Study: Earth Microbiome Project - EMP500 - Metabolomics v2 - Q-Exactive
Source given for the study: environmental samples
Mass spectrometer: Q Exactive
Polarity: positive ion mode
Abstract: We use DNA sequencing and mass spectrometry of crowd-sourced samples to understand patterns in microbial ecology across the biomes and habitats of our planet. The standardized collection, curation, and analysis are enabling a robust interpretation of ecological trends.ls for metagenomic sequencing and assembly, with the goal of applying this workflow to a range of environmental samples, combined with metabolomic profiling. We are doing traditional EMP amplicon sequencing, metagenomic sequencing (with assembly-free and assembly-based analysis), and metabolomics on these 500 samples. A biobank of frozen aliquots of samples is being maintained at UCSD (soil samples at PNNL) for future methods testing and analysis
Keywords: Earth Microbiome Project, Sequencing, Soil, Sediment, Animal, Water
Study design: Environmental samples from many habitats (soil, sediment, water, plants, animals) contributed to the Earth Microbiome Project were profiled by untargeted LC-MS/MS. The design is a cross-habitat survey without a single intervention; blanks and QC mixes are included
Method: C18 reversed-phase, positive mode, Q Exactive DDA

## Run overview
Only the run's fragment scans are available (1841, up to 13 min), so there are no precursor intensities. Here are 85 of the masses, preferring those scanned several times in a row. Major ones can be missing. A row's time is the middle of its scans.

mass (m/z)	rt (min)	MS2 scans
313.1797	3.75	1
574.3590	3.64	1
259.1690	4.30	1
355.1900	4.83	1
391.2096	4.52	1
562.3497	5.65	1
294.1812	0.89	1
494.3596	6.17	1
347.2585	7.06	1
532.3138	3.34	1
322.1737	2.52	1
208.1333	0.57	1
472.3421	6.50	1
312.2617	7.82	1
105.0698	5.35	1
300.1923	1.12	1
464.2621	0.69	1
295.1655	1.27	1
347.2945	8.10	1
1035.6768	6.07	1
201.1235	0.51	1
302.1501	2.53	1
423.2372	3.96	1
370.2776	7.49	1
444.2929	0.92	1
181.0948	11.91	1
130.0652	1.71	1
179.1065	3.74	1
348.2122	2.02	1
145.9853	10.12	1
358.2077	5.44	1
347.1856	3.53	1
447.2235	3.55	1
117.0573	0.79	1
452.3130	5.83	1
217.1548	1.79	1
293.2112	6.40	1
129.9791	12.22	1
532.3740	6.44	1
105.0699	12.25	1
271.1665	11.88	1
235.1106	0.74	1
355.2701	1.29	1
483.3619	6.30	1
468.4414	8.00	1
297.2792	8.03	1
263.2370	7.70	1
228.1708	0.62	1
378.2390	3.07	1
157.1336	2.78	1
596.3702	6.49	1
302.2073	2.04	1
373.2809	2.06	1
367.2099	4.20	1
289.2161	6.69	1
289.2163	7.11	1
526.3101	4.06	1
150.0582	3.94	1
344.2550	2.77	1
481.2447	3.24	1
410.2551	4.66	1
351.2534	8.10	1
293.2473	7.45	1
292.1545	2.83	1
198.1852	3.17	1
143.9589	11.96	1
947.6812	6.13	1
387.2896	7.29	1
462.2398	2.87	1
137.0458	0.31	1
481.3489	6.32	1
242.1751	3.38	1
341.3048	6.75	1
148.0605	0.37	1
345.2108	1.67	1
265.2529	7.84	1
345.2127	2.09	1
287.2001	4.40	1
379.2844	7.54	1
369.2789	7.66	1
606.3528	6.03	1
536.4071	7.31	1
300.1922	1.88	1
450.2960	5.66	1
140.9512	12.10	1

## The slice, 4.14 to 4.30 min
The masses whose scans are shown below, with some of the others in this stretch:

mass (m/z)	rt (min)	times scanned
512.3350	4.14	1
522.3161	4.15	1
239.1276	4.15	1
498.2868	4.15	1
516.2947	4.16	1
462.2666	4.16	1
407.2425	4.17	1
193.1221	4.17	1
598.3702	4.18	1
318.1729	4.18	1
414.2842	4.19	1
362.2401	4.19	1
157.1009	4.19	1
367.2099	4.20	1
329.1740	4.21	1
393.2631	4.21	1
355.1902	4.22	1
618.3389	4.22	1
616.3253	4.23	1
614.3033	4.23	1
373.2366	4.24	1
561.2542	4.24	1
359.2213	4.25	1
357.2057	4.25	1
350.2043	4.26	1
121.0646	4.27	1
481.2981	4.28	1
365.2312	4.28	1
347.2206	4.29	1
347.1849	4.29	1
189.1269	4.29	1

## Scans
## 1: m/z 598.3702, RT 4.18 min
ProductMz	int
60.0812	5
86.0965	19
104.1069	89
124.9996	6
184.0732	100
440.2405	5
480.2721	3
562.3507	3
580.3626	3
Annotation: Ion C28H57NO10P+, likely [M+H]+ of C28H56NO10P; structure open. Confidence 0.79. Class: Glycerophospholipids.
Annotated peaks: m/z 440.2405 C19H39NO8P+; m/z 184.0732 C5H15NO4P+; m/z 124.9996 C2H6O4P+; m/z 104.1069 C5H14NO+; m/z 86.0965 C5H12N+; m/z 60.0812 C3H10N+

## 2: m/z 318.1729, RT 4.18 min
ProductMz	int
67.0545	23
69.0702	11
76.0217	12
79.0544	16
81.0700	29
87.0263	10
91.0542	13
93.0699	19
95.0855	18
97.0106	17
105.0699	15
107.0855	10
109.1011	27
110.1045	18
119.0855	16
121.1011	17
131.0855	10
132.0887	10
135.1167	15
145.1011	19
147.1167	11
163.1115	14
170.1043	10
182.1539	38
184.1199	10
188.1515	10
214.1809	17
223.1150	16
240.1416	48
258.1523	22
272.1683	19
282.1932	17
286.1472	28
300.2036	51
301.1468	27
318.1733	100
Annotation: Ion C15H28NO4S+, likely [M+H]+ of C15H27NO4S; structure open. Confidence 0.83.
Ranked candidates for C15H27NO4S [M+H]+: 0.19 COC(=O)CCCCCCCCCC1NC(C(=O)O)CS1 (in silico); 0.03 O=C(O)CCCCCCCCCCC1NC(C(=O)O)CS1 (in silico); 0.78 other
Annotated peaks: m/z 318.1733 C15H28NO4S+ (precursor); m/z 301.1468 C15H25O4S+ (NH3 lost); m/z 286.1472 C14H24NO3S+ (CH4O lost); m/z 272.1683 C14H26NO2S+ (CH2O2 lost); m/z 258.1523 C13H24NO2S+ (C2H4O2 lost); m/z 240.1416 C13H22NOS+ (C2H6O3 lost); m/z 223.1150 C13H19OS+; m/z 214.1809 C12H24NO2+; m/z 182.1539 C11H20NO+; m/z 163.1115 C11H15O+; m/z 147.1167 C11H15+; m/z 145.1011 C11H13+; m/z 135.1167 C10H15+; m/z 131.0855 C10H11+; m/z 121.1011 C9H13+; m/z 119.0855 C9H11+; m/z 109.1011 C8H13+; m/z 107.0855 C8H11+; m/z 105.0699 C8H9+; m/z 97.0106 C5H5S+; m/z 95.0855 C7H11+; m/z 93.0699 C7H9+; m/z 91.0542 C7H7+; m/z 87.0263 C4H7S+; m/z 81.0700 C6H9+; m/z 79.0544 C6H7+; m/z 76.0217 C2H6NS+; m/z 69.0702 C5H9+; m/z 67.0545 C5H7+

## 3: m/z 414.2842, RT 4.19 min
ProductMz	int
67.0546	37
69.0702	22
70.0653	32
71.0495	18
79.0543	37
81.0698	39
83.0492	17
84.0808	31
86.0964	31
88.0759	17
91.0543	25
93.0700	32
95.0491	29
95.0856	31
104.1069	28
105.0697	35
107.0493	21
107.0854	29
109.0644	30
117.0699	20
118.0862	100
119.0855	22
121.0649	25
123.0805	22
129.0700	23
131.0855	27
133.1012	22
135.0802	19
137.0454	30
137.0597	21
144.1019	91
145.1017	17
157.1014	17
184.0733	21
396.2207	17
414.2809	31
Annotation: Ion formula probably C22H40NO6+. A better scan would help confirm this. Confidence 0.60.
Annotated peaks: m/z 414.2809 C22H40NO6+ (precursor); m/z 157.1014 C12H13+; m/z 145.1017 C11H13+; m/z 144.1019 C7H14NO2+; m/z 137.0597 C8H9O2+; m/z 137.0454 C4H9O5+; m/z 135.0802 C9H11O+; m/z 133.1012 C10H13+; m/z 131.0855 C10H11+; m/z 129.0700 C10H9+; m/z 123.0805 C8H11O+; m/z 121.0649 C8H9O+; m/z 119.0855 C9H11+; m/z 118.0862 C5H12NO2+; m/z 117.0699 C9H9+; m/z 109.0644 C7H9O+; m/z 107.0854 C8H11+; m/z 107.0493 C7H7O+; m/z 105.0697 C8H9+; m/z 104.1069 C5H14NO+; m/z 95.0856 C7H11+; m/z 95.0491 C6H7O+; m/z 93.0700 C7H9+; m/z 91.0543 C7H7+; m/z 88.0759 C4H10NO+; m/z 86.0964 C5H12N+; m/z 84.0808 C5H10N+; m/z 83.0492 C5H7O+; m/z 81.0698 C6H9+; m/z 79.0543 C6H7+; m/z 71.0495 C4H7O+; m/z 70.0653 C4H8N+; m/z 69.0702 C5H9+; m/z 67.0546 C5H7+

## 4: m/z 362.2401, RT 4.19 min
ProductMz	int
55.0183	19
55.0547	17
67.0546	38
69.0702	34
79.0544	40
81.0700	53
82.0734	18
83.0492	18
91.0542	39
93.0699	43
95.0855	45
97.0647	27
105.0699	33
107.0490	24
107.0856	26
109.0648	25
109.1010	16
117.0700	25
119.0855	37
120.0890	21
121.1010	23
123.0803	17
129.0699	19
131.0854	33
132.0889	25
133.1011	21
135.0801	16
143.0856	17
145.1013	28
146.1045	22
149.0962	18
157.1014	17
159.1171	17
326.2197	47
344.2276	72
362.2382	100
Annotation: Ion formula probably C22H33O4+. The selected precursor is its M+1 isotope peak. Confidence 0.85.

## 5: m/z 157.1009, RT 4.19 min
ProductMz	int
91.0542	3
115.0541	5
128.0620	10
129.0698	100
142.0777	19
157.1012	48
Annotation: Ion formula C12H13+; adduct and structure open. Confidence 1.00.
Annotated peaks: m/z 157.1012 C12H13+ (precursor); m/z 142.0777 C11H10+•; m/z 129.0698 C10H9+ (C2H4 lost); m/z 115.0541 C9H7+ (C3H6 lost)

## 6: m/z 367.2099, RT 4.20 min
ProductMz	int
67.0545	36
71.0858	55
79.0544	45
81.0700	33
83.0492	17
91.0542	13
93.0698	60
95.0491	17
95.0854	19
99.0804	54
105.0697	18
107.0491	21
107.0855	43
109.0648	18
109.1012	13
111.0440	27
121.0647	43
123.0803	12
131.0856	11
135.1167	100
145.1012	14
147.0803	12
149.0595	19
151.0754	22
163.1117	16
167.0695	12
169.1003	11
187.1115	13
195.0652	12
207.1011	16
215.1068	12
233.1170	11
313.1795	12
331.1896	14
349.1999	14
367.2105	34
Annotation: Ion formula probably C20H31O6+. A better scan would help confirm this. Confidence 0.66.
Annotated peaks: m/z 367.2105 C20H31O6+ (precursor); m/z 349.1999 C20H29O5+ (H2O lost); m/z 331.1896 C20H27O4+ (2 H2O lost); m/z 313.1795 C20H25O3+ (3 H2O lost); m/z 233.1170 C14H17O3+; m/z 207.1011 C12H15O3+; m/z 195.0652 C10H11O4+; m/z 187.1115 C13H15O+; m/z 169.1003 C13H13+; m/z 167.0695 C9H11O3+; m/z 163.1117 C11H15O+; m/z 151.0754 C9H11O2+; m/z 149.0595 C9H9O2+; m/z 147.0803 C10H11O+; m/z 145.1012 C11H13+; m/z 135.1167 C10H15+; m/z 131.0856 C10H11+; m/z 123.0803 C8H11O+; m/z 121.0647 C8H9O+; m/z 111.0440 C6H7O2+; m/z 109.1012 C8H13+; m/z 109.0648 C7H9O+; m/z 107.0855 C8H11+; m/z 107.0491 C7H7O+; m/z 105.0697 C8H9+; m/z 99.0804 C6H11O+; m/z 95.0854 C7H11+; m/z 95.0491 C6H7O+; m/z 93.0698 C7H9+; m/z 91.0542 C7H7+; m/z 83.0492 C5H7O+; m/z 81.0700 C6H9+; m/z 79.0544 C6H7+; m/z 71.0858 C5H11+; m/z 67.0545 C5H7+

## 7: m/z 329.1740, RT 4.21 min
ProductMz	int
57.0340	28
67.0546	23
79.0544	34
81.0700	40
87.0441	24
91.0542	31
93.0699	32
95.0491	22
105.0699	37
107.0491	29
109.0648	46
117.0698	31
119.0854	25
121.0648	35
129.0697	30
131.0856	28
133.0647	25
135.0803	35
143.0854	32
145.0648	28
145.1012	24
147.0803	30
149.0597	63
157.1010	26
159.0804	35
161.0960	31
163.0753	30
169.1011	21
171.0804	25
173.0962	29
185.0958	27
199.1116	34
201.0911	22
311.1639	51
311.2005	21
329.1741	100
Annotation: Ion formula C20H25O4+; adduct and structure open. Confidence 1.00.
Annotated peaks: m/z 329.1741 C20H25O4+ (precursor); m/z 311.1639 C20H23O3+ (H2O lost); m/z 201.0911 C13H13O2+; m/z 199.1116 C14H15O+; m/z 185.0958 C13H13O+; m/z 173.0962 C12H13O+; m/z 171.0804 C12H11O+; m/z 169.1011 C13H13+; m/z 163.0753 C10H11O2+; m/z 161.0960 C11H13O+; m/z 159.0804 C11H11O+; m/z 157.1010 C12H13+; m/z 149.0597 C9H9O2+; m/z 147.0803 C10H11O+; m/z 145.1012 C11H13+; m/z 145.0648 C10H9O+; m/z 143.0854 C11H11+; m/z 135.0803 C9H11O+; m/z 133.0647 C9H9O+; m/z 131.0856 C10H11+; m/z 129.0697 C10H9+; m/z 121.0648 C8H9O+; m/z 119.0854 C9H11+; m/z 117.0698 C9H9+; m/z 109.0648 C7H9O+; m/z 107.0491 C7H7O+; m/z 105.0699 C8H9+; m/z 95.0491 C6H7O+; m/z 93.0699 C7H9+; m/z 91.0542 C7H7+; m/z 87.0441 C4H7O2+; m/z 81.0700 C6H9+; m/z 79.0544 C6H7+; m/z 67.0546 C5H7+; m/z 57.0340 C3H5O+

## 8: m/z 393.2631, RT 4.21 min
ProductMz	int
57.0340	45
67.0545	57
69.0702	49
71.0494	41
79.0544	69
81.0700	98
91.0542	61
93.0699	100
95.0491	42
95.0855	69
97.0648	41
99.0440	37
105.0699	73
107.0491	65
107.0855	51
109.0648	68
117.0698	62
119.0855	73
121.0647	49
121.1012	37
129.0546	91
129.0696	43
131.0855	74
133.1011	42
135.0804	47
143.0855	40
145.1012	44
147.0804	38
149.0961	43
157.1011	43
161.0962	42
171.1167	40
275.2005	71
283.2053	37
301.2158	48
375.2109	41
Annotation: Ion C23H37O5+, likely [M+H]+ of C23H36O5; structure open. Confidence 0.82.
Annotated peaks: m/z 301.2158 C20H29O2+ (C3H8O3 lost); m/z 283.2053 C20H27O+; m/z 275.2005 C18H27O2+; m/z 171.1167 C13H15+; m/z 161.0962 C11H13O+; m/z 157.1011 C12H13+; m/z 149.0961 C10H13O+; m/z 147.0804 C10H11O+; m/z 145.1012 C11H13+; m/z 143.0855 C11H11+; m/z 135.0804 C9H11O+; m/z 133.1011 C10H13+; m/z 131.0855 C10H11+; m/z 129.0696 C10H9+; m/z 129.0546 C6H9O3+; m/z 121.1012 C9H13+; m/z 121.0647 C8H9O+; m/z 119.0855 C9H11+; m/z 117.0698 C9H9+; m/z 109.0648 C7H9O+; m/z 107.0855 C8H11+; m/z 107.0491 C7H7O+; m/z 105.0699 C8H9+; m/z 99.0440 C5H7O2+; m/z 97.0648 C6H9O+; m/z 95.0855 C7H11+; m/z 95.0491 C6H7O+; m/z 93.0699 C7H9+; m/z 91.0542 C7H7+; m/z 81.0700 C6H9+; m/z 79.0544 C6H7+; m/z 71.0494 C4H7O+; m/z 69.0702 C5H9+; m/z 67.0545 C5H7+; m/z 57.0340 C3H5O+

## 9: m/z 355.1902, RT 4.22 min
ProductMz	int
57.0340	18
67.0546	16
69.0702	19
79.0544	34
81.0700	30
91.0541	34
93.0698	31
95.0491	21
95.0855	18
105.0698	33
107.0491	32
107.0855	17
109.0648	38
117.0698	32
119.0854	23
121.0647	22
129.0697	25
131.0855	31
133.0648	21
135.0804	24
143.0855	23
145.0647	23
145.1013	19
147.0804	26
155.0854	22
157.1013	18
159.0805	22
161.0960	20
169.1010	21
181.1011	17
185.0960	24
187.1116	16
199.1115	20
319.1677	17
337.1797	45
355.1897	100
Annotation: Ion formula C22H27O4+; adduct and structure open. Confidence 0.99.
Annotated peaks: m/z 355.1897 C22H27O4+ (precursor); m/z 337.1797 C22H25O3+ (H2O lost); m/z 199.1115 C14H15O+; m/z 187.1116 C13H15O+; m/z 185.0960 C13H13O+; m/z 181.1011 C14H13+; m/z 169.1010 C13H13+; m/z 161.0960 C11H13O+; m/z 159.0805 C11H11O+; m/z 157.1013 C12H13+; m/z 155.0854 C12H11+; m/z 147.0804 C10H11O+; m/z 145.1013 C11H13+; m/z 145.0647 C10H9O+; m/z 143.0855 C11H11+; m/z 135.0804 C9H11O+; m/z 133.0648 C9H9O+; m/z 131.0855 C10H11+; m/z 129.0697 C10H9+; m/z 121.0647 C8H9O+; m/z 119.0854 C9H11+; m/z 117.0698 C9H9+; m/z 109.0648 C7H9O+; m/z 107.0855 C8H11+; m/z 107.0491 C7H7O+; m/z 105.0698 C8H9+; m/z 95.0855 C7H11+; m/z 95.0491 C6H7O+; m/z 93.0698 C7H9+; m/z 91.0541 C7H7+; m/z 81.0700 C6H9+; m/z 79.0544 C6H7+; m/z 69.0702 C5H9+; m/z 67.0546 C5H7+; m/z 57.0340 C3H5O+

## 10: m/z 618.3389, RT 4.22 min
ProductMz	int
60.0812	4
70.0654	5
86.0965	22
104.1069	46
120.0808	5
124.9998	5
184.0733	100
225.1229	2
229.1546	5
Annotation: Ion C30H53NO10P+, likely [M+H]+ of C30H52NO10P; structure open. Confidence 0.74. Class: Glycerophospholipids.
Annotated peaks: m/z 184.0733 C5H15NO4P+; m/z 124.9998 C2H6O4P+; m/z 120.0808 C8H10N+; m/z 104.1069 C5H14NO+; m/z 86.0965 C5H12N+; m/z 70.0654 C4H8N+; m/z 60.0812 C3H10N+

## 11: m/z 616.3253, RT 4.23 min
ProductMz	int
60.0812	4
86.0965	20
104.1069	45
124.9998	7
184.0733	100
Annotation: Ion formula probably C30H51NO10P+. Confidence 0.73.
Annotated peaks: m/z 184.0733 C5H15NO4P+; m/z 124.9998 C2H6O4P+; m/z 104.1069 C5H14NO+; m/z 86.0965 C5H12N+; m/z 60.0812 C3H10N+

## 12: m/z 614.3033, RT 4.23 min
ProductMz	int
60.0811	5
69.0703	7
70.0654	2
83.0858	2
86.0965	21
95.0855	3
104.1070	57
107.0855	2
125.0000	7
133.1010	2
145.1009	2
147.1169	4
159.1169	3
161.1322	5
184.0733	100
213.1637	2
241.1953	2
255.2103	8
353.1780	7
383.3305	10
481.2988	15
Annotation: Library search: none. No formula scored well. By mass alone: 161.1322 C12H17+, 104.1070 C5H14NO+, 86.0965 C5H12N+, 69.0703 C5H9+, 60.0811 C3H10N+. Possible markers: 104.1070 (choline).

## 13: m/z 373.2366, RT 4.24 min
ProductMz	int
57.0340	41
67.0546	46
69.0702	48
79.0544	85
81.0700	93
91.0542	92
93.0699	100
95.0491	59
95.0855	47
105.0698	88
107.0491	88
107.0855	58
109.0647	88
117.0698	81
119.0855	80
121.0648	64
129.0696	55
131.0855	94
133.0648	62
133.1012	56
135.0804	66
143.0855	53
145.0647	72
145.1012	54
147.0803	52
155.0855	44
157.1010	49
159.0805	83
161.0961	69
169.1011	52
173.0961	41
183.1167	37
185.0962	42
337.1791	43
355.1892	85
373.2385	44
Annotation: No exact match. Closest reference: Canrenoic acid, CC12CCC(=O)C=C1C=CC1C2CCC2(C)C1CCC2(O)CCC(=O)O ([M+H]+ 359.2217), shifted by +14.0157 (+CH2). That gives C23H32O4 ([M+H]+). Treat the relationship as a lead only.
Annotated peaks: m/z 373.2385 C23H33O4+ (precursor); m/z 183.1167 C14H15+; m/z 173.0961 C12H13O+; m/z 169.1011 C13H13+; m/z 161.0961 C11H13O+; m/z 159.0805 C11H11O+; m/z 157.1010 C12H13+; m/z 155.0855 C12H11+; m/z 147.0803 C10H11O+; m/z 145.1012 C11H13+; m/z 143.0855 C11H11+; m/z 135.0804 C9H11O+; m/z 133.1012 C10H13+; m/z 133.0648 C9H9O+; m/z 131.0855 C10H11+; m/z 129.0696 C10H9+; m/z 121.0648 C8H9O+; m/z 119.0855 C9H11+; m/z 117.0698 C9H9+; m/z 109.0647 C7H9O+; m/z 107.0855 C8H11+; m/z 107.0491 C7H7O+; m/z 105.0698 C8H9+; m/z 95.0855 C7H11+; m/z 95.0491 C6H7O+; m/z 93.0699 C7H9+; m/z 91.0542 C7H7+; m/z 81.0700 C6H9+; m/z 79.0544 C6H7+; m/z 69.0702 C5H9+; m/z 67.0546 C5H7+

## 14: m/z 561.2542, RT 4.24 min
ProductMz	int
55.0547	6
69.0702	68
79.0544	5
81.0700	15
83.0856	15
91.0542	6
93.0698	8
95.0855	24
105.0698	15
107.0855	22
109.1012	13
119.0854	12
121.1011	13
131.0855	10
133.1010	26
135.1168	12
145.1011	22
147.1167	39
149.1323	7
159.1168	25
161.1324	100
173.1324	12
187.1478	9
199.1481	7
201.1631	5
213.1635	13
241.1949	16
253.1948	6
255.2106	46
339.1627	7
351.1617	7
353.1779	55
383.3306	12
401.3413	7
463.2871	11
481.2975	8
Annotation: Ion formula probably C27H45O8S2+. Confidence 0.74.
Annotated peaks: m/z 481.2975 C27H45O5S+ (SO3 lost); m/z 463.2871 C27H43O4S+ (H2O4S lost); m/z 353.1779 C19H29O4S+; m/z 351.1617 C19H27O4S+; m/z 339.1627 C18H27O4S+; m/z 255.2106 C19H27+; m/z 253.1948 C19H25+; m/z 241.1949 C18H25+; m/z 213.1635 C16H21+; m/z 201.1631 C15H21+; m/z 199.1481 C15H19+; m/z 187.1478 C14H19+; m/z 173.1324 C13H17+; m/z 161.1324 C12H17+; m/z 159.1168 C12H15+; m/z 149.1323 C11H17+; m/z 147.1167 C11H15+; m/z 145.1011 C11H13+; m/z 135.1168 C10H15+; m/z 133.1010 C10H13+; m/z 131.0855 C10H11+; m/z 121.1011 C9H13+; m/z 119.0854 C9H11+; m/z 109.1012 C8H13+; m/z 107.0855 C8H11+; m/z 105.0698 C8H9+; m/z 95.0855 C7H11+; m/z 93.0698 C7H9+; m/z 91.0542 C7H7+; m/z 83.0856 C6H11+; m/z 81.0700 C6H9+; m/z 79.0544 C6H7+; m/z 69.0702 C5H9+; m/z 55.0547 C4H7+

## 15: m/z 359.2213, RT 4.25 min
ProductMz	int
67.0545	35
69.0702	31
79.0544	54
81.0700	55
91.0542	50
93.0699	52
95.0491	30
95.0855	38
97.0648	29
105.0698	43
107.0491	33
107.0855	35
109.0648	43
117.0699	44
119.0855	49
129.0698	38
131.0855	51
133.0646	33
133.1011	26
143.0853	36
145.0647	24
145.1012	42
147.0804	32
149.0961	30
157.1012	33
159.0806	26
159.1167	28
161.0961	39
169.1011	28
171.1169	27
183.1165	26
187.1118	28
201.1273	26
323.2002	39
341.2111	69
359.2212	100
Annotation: Ion formula C22H31O4+; adduct and structure open. A better scan would help confirm this. Confidence 0.98.
Ranked candidates for C22H30O4 [M+H]+: 0.43 Canrenoic acid, CC12CCC(=O)C=C1C=CC1C2CCC2(C)C1CCC2(O)CCC(=O)O; 0.57 other
Annotated peaks: m/z 359.2212 C22H31O4+ (precursor); m/z 341.2111 C22H29O3+ (H2O lost); m/z 323.2002 C22H27O2+ (2 H2O lost); m/z 201.1273 C14H17O+; m/z 187.1118 C13H15O+; m/z 183.1165 C14H15+; m/z 171.1169 C13H15+; m/z 169.1011 C13H13+; m/z 161.0961 C11H13O+; m/z 159.1167 C12H15+; m/z 159.0806 C11H11O+; m/z 157.1012 C12H13+; m/z 149.0961 C10H13O+; m/z 147.0804 C10H11O+; m/z 145.1012 C11H13+; m/z 145.0647 C10H9O+; m/z 143.0853 C11H11+; m/z 133.1011 C10H13+; m/z 133.0646 C9H9O+; m/z 131.0855 C10H11+; m/z 129.0698 C10H9+; m/z 119.0855 C9H11+; m/z 117.0699 C9H9+; m/z 109.0648 C7H9O+; m/z 107.0855 C8H11+; m/z 107.0491 C7H7O+; m/z 105.0698 C8H9+; m/z 97.0648 C6H9O+; m/z 95.0855 C7H11+; m/z 95.0491 C6H7O+; m/z 93.0699 C7H9+; m/z 91.0542 C7H7+; m/z 81.0700 C6H9+; m/z 79.0544 C6H7+; m/z 69.0702 C5H9+; m/z 67.0545 C5H7+

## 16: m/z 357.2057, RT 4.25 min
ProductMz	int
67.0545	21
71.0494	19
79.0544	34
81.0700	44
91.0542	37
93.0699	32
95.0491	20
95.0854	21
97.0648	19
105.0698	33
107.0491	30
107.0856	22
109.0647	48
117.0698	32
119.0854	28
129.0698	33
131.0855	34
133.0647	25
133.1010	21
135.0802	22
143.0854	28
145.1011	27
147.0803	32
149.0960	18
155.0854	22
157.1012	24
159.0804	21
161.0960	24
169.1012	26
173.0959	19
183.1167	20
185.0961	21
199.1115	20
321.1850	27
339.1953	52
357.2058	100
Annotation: Ion formula C22H29O4+; adduct and structure open. Confidence 0.94.
Annotated peaks: m/z 357.2058 C22H29O4+ (precursor); m/z 339.1953 C22H27O3+ (H2O lost); m/z 321.1850 C22H25O2+ (2 H2O lost); m/z 199.1115 C14H15O+; m/z 185.0961 C13H13O+; m/z 183.1167 C14H15+; m/z 173.0959 C12H13O+; m/z 169.1012 C13H13+; m/z 161.0960 C11H13O+; m/z 159.0804 C11H11O+; m/z 157.1012 C12H13+; m/z 155.0854 C12H11+; m/z 149.0960 C10H13O+; m/z 147.0803 C10H11O+; m/z 145.1011 C11H13+; m/z 143.0854 C11H11+; m/z 135.0802 C9H11O+; m/z 133.1010 C10H13+; m/z 133.0647 C9H9O+; m/z 131.0855 C10H11+; m/z 129.0698 C10H9+; m/z 119.0854 C9H11+; m/z 117.0698 C9H9+; m/z 109.0647 C7H9O+; m/z 107.0856 C8H11+; m/z 107.0491 C7H7O+; m/z 105.0698 C8H9+; m/z 97.0648 C6H9O+; m/z 95.0854 C7H11+; m/z 95.0491 C6H7O+; m/z 93.0699 C7H9+; m/z 91.0542 C7H7+; m/z 81.0700 C6H9+; m/z 79.0544 C6H7+; m/z 71.0494 C4H7O+; m/z 67.0545 C5H7+

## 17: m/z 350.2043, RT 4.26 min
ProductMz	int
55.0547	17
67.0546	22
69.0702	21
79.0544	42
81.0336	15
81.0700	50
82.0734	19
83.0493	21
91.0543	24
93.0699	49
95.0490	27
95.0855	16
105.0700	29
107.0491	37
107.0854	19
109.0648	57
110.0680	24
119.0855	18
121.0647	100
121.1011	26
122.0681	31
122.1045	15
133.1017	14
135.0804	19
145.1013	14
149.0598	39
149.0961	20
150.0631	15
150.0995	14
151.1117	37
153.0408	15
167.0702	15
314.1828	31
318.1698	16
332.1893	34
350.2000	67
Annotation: Ion C20H29O5+, likely [M+H]+ of C20H28O5; structure open. The selected precursor is its M+1 isotope peak. Confidence 0.71.

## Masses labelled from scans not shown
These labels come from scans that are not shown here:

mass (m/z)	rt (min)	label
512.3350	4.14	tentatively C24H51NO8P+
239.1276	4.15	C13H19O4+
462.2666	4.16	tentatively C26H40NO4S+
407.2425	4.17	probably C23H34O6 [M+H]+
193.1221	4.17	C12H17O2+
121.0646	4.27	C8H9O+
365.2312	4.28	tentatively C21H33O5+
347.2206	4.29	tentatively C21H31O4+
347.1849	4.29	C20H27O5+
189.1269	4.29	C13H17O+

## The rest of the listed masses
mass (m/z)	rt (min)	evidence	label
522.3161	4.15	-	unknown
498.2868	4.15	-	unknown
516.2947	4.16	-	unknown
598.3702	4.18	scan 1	probably C28H56NO10P [M+H]+
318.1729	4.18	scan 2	probably C15H27NO4S [M+H]+
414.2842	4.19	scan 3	tentatively C22H40NO6+
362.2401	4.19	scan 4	perhaps an isotope peak of C22H33O4+
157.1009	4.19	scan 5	C12H13+
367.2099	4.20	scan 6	tentatively C20H31O6+
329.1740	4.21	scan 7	C20H25O4+
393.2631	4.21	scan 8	probably C23H36O5 [M+H]+
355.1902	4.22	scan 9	C22H27O4+
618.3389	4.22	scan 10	probably C30H52NO10P [M+H]+
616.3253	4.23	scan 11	tentatively C30H51NO10P+
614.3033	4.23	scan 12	unknown
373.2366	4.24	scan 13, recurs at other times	probably C23H32O4 [M+H]+ (perhaps background, or a peak's tail)
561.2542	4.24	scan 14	tentatively C27H45O8S2+
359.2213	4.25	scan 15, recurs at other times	probably C22H31O4+ (perhaps background, or a peak's tail)
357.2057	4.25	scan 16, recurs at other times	C22H29O4+ (perhaps background, or a peak's tail)
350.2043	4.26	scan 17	perhaps an isotope peak of C20H29O5+
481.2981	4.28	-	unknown